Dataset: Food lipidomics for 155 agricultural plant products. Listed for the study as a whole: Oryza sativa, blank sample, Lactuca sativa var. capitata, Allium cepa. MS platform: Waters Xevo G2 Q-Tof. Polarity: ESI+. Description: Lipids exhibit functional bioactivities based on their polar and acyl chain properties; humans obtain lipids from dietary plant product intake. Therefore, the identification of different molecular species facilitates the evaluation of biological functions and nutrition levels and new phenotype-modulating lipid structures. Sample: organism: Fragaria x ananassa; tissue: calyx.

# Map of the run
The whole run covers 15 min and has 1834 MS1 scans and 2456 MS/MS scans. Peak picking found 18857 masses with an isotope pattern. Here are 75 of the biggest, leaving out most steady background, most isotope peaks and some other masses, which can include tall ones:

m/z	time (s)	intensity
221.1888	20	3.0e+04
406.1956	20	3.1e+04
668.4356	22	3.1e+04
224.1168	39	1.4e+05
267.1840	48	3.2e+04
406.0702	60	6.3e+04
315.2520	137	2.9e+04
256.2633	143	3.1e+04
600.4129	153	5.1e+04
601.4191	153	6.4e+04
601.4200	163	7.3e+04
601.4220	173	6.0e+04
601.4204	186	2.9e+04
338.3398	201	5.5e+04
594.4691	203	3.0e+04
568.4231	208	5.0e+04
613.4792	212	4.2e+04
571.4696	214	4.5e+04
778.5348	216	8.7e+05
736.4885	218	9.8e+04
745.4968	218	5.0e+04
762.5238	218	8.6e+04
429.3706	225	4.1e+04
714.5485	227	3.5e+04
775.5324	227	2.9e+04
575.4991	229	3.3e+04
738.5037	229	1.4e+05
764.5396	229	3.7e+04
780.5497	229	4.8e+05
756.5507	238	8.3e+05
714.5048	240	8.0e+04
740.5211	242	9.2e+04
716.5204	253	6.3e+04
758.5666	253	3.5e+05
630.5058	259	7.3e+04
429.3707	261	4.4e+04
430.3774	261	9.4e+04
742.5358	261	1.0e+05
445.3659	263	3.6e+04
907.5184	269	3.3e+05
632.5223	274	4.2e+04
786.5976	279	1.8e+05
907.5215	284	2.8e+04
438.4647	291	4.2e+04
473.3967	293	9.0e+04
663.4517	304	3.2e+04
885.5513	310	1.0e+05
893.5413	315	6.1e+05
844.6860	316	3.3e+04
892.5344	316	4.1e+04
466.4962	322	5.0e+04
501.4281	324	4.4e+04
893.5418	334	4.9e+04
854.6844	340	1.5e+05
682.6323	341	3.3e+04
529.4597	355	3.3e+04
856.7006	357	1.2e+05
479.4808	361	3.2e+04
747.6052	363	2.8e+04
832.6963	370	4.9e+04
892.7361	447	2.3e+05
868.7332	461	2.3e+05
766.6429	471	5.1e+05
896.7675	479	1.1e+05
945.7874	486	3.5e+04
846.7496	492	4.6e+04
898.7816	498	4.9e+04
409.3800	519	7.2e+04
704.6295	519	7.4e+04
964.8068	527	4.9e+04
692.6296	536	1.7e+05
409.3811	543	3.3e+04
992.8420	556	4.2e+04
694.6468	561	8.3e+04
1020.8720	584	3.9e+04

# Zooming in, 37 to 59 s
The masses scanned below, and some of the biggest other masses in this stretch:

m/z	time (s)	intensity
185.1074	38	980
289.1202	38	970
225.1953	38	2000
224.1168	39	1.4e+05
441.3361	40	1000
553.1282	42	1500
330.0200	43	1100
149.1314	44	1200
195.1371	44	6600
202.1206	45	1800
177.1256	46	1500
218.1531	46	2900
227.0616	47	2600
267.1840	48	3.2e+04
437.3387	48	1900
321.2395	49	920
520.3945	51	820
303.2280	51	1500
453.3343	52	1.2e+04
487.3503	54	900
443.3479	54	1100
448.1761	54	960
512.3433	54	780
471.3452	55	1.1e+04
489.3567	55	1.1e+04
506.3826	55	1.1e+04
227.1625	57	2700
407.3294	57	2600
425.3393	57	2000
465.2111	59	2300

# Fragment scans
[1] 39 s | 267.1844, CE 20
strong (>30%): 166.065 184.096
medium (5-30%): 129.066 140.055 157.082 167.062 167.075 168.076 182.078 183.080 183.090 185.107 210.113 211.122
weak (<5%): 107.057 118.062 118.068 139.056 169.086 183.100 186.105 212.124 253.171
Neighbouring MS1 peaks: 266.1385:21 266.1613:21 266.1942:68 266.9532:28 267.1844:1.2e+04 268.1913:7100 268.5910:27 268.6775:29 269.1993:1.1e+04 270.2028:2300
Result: The ion is C18H23N2+. A better scan would help confirm this. Some main peaks are unassigned, so the spectrum may be mixed.

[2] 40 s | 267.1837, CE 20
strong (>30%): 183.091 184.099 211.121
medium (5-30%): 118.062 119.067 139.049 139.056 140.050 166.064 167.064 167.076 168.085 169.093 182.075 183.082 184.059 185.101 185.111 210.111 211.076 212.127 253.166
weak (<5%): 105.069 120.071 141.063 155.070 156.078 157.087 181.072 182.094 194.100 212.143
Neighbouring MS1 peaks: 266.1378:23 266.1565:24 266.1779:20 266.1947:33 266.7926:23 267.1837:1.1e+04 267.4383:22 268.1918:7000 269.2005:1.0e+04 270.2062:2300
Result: C18H23N2+; most likely C18H22N2 as [M+H]+. No structure assigned. A better scan would help confirm this. Estimated probability 0.74.
Annotated peaks: 139.056 C11H7+ loss of C7H16N2; 140.050 C10H6N+ loss of C8H17N; 166.064 C12H8N+ loss of C6H15N; 183.091 C12H11N2+ loss of C6H12; 211.121 C14H15N2+ loss of C4H8; 212.143 C15H18N+ loss of C3H5N

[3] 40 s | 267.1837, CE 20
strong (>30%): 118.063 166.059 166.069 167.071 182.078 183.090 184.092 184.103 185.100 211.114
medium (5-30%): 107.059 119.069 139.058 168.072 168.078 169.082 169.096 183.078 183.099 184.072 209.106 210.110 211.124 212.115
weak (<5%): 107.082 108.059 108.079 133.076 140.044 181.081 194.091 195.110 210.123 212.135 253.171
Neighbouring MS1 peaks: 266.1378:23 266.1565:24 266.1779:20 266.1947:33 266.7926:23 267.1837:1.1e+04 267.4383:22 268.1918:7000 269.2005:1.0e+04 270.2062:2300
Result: The ion is C18H23N2+. A better scan would help confirm this. Some main peaks are unassigned, so the spectrum may be mixed.

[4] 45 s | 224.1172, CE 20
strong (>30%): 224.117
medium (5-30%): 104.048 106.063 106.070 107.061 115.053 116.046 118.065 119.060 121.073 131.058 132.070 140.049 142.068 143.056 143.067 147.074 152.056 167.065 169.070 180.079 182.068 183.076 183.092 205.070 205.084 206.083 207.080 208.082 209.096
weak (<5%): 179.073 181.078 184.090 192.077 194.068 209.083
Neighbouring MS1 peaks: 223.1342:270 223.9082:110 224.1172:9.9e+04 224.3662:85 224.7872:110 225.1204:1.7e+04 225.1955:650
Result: The ion is C14H14N3+.

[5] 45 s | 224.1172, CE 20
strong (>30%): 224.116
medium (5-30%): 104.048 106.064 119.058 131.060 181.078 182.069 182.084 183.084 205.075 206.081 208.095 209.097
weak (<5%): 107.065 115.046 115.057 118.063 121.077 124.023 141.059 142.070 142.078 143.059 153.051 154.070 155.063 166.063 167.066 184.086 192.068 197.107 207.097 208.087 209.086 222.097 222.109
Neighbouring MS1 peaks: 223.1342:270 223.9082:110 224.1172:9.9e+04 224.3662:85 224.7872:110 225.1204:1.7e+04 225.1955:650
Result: Tentative composition C14H14N3+. A better scan would help confirm this.

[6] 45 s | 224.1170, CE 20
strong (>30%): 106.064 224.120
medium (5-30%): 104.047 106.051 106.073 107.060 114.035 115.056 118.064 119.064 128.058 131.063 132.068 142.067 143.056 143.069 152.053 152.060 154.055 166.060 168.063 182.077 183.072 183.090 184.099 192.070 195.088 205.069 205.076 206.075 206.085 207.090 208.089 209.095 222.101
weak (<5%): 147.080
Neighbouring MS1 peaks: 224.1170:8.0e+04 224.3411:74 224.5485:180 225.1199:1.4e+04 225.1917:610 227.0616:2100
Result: The ion is C14H14N3+.

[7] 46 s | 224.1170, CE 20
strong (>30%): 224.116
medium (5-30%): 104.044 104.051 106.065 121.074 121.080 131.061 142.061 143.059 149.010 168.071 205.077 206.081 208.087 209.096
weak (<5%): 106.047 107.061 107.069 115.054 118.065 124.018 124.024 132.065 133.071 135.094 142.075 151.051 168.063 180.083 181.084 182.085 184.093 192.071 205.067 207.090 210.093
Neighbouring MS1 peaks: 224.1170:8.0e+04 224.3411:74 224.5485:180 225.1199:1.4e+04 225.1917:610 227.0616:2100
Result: The ion is C14H14N3+.

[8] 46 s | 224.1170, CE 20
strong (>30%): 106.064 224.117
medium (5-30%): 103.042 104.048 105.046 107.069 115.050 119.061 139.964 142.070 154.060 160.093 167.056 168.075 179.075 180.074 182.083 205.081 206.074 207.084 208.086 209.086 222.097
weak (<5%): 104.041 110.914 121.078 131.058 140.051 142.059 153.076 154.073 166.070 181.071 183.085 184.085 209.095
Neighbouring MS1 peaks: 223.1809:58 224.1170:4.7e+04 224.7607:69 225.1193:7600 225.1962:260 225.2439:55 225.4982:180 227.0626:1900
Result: Tentative composition C14H14N3+.

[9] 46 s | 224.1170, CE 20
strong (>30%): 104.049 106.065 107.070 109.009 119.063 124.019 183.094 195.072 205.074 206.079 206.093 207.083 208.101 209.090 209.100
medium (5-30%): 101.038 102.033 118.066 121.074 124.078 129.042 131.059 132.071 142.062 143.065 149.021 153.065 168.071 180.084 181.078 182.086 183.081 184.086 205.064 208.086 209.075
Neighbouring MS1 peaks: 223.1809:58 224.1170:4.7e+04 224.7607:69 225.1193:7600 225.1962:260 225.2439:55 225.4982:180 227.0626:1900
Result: The ion is C14H14N3+.

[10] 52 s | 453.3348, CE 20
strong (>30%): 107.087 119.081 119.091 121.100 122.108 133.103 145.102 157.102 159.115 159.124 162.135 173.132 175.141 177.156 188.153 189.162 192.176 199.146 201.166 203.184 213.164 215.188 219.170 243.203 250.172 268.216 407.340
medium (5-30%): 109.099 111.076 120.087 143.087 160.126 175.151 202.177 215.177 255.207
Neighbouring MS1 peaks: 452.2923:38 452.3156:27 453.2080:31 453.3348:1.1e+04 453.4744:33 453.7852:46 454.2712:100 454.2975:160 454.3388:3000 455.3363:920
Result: The ion is C30H45O3+. Estimated probability 0.97. Likely class: Prenol lipids.
Annotated peaks: 107.087 C8H11+; 121.100 C9H13+; 133.103 C10H13+; 143.087 C11H11+; 145.102 C11H13+; 157.102 C12H13+; 173.132 C13H17+; 189.162 C14H21+; 199.146 C15H19+; 201.166 C15H21+; 213.164 C16H21+

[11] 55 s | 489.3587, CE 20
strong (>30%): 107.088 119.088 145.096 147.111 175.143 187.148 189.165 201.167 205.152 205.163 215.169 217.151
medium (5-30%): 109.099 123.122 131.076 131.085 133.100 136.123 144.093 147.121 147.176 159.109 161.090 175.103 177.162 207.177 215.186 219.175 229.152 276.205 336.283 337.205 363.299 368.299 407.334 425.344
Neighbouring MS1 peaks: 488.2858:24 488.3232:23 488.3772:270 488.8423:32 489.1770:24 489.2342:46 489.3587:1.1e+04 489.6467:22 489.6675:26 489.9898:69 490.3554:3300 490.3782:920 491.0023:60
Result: Tentative composition C30H49O5+. Some main peaks are unassigned, so the spectrum may be mixed.

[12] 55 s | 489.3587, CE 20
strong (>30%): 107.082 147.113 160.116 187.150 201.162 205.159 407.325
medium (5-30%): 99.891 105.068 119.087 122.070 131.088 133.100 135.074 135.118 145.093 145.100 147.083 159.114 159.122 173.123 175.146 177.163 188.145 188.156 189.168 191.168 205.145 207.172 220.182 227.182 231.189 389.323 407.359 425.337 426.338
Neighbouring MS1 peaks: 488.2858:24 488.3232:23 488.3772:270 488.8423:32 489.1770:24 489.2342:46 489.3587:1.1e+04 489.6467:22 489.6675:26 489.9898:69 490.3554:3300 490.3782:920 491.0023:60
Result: The ion is C30H49O5+. Estimated probability 0.91. Likely class: Prenol lipids.
Structure candidates for C30H48O5 [M+H]+, most likely first: 0.10 euscaphic acid, CC1CCC2(C(=O)O)CCC3(C)C(=CCC4C5(C)CC(O)C(O)C(C)(C)C5CCC43C)C2C1(C)O; 0.03 CC1CCC2(C(=O)O)CCC3(C)C(=CCC4C5(C)CC(O)OCC(C)(C)C5CCC43C)C2C1(C)O; 0.03 Asiatic Acid, CC1CCC2(C(=O)O)CCC3(C)C(=CCC4C5(C)CC(O)C(O)C(C)(CO)C5CCC43C)C2C1C; 0.84 something else
Annotated peaks: 105.068 C8H9+; 119.087 C9H11+; 133.100 C10H13+; 135.118 C10H15+; 145.100 C11H13+; 177.163 C13H21+; 187.150 C14H19+; 201.162 C15H21+; 205.145 C10H21O4+; 205.159 C14H21O+; 207.172 C14H23O+

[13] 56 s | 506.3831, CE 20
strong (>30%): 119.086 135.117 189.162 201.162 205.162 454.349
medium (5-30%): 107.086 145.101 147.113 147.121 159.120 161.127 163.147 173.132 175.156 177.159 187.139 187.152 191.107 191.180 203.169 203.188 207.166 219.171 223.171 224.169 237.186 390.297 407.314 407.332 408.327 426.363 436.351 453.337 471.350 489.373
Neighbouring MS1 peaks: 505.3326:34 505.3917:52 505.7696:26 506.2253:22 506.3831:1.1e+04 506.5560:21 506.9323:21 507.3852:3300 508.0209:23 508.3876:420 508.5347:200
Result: Appears at about the same time as scan 11, and together they fit one molecule, C30H48O5, as [M+H]+ there and [M+NH4]+ here. The ion is then C30H52NO5+.
Annotated peaks: 107.086 C8H11+; 119.086 C9H11+; 135.117 C10H15+; 145.101 C11H13+; 163.147 C12H19+; 173.132 C13H17+; 189.162 C14H21+; 191.107 C12H15O2+; 191.180 C14H23+; 201.162 C15H21+; 223.171 C14H23O2+; 237.186 C15H25O2+; 390.297 C24H40NO3+ loss of C6H12O2; 407.314 C25H43O4+ loss of C5H9NO; 407.332 C29H43O+; 408.327 C28H42NO+; 453.337 C30H45O3+ loss of 2 H2O + NH3; 454.349 C26H48NO5+ loss of C4H4; 471.350 C30H47O4+ loss of H2O + NH3

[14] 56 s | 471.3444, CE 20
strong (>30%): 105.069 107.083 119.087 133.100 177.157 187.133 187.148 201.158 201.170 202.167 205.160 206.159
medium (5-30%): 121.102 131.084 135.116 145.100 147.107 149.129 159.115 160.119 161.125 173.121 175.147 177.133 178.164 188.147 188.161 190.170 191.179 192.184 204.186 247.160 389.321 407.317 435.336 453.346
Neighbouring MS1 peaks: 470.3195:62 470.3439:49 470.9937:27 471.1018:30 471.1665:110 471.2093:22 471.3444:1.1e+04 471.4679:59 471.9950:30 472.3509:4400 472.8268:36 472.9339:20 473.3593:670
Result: Appears at about the same time as scan 11, and the two masses fit one molecule, C30H48O5, as [M+H]+ there and [M+H-H2O]+ here. Without that clue: Fragments with one fitting formula: 121.102 C9H13+. No formula scored well. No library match.

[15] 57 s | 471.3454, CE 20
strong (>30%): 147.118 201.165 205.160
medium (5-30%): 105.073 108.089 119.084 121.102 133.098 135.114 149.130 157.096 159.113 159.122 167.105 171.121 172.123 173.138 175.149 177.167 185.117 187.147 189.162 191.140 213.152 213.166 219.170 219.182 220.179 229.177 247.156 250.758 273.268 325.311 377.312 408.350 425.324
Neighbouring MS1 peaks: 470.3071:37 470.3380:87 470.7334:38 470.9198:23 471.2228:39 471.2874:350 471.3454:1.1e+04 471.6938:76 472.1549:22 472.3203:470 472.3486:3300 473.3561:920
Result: Elutes with scan 11, and the two masses fit one molecule, C30H48O5, as [M+H]+ there and [M+H-H2O]+ here. That would make the ion C30H47O4+.
Structure candidates for C30H48O5 [M+H-H2O]+, most likely first: 0.26 euscaphic acid, CC1CCC2(C(=O)O)CCC3(C)C(=CCC4C5(C)CC(O)C(O)C(C)(C)C5CCC43C)C2C1(C)O; 0.74 something else
Annotated peaks: 119.084 C9H11+; 121.102 C9H13+; 147.118 C11H15+; 167.105 C10H15O2+; 175.149 C13H19+; 185.117 C10H17O3+; 187.147 C14H19+; 189.162 C14H21+; 201.165 C15H21+; 205.160 C14H21O+; 213.166 C16H21+; 325.311 C21H41O2+ loss of C9H6O2

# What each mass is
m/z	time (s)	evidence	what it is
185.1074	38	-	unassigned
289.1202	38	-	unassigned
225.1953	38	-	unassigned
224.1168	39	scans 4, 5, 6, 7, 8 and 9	probably C14H14N3+
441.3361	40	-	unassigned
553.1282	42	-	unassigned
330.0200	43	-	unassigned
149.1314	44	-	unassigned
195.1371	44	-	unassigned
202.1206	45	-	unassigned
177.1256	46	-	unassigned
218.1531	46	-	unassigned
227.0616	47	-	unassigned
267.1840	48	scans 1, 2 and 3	probably C18H22N2 [M+H]+
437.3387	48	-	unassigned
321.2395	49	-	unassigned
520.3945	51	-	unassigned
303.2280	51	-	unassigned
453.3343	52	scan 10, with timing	C30H45O3+, probably an in-source fragment of the molecule that gives 506.3826 (tentatively C30H52NO5+)
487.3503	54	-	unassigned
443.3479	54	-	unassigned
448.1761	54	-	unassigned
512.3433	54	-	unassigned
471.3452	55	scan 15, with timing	probably [M+H-H2O]+ of the molecule that gives 489.3567 (tentatively C30H48O5)
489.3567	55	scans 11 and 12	tentatively C30H49O5+ (the spectrum may be mixed), which with 506.3826 and 471.3452 fits [M+H]+ of C30H48O5
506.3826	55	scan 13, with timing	probably [M+NH4]+ of the molecule that gives 489.3567 (tentatively C30H48O5)
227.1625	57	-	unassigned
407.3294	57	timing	probably an in-source fragment of the molecule that gives 506.3826 (tentatively C30H52NO5+)
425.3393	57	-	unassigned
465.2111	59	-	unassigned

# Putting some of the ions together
- At 55 s, 3 masses probably come from one molecule, C30H48O5: 489.3567 [M+H]+, 506.3826 [M+NH4]+ and 471.3452 [M+H-H2O]+.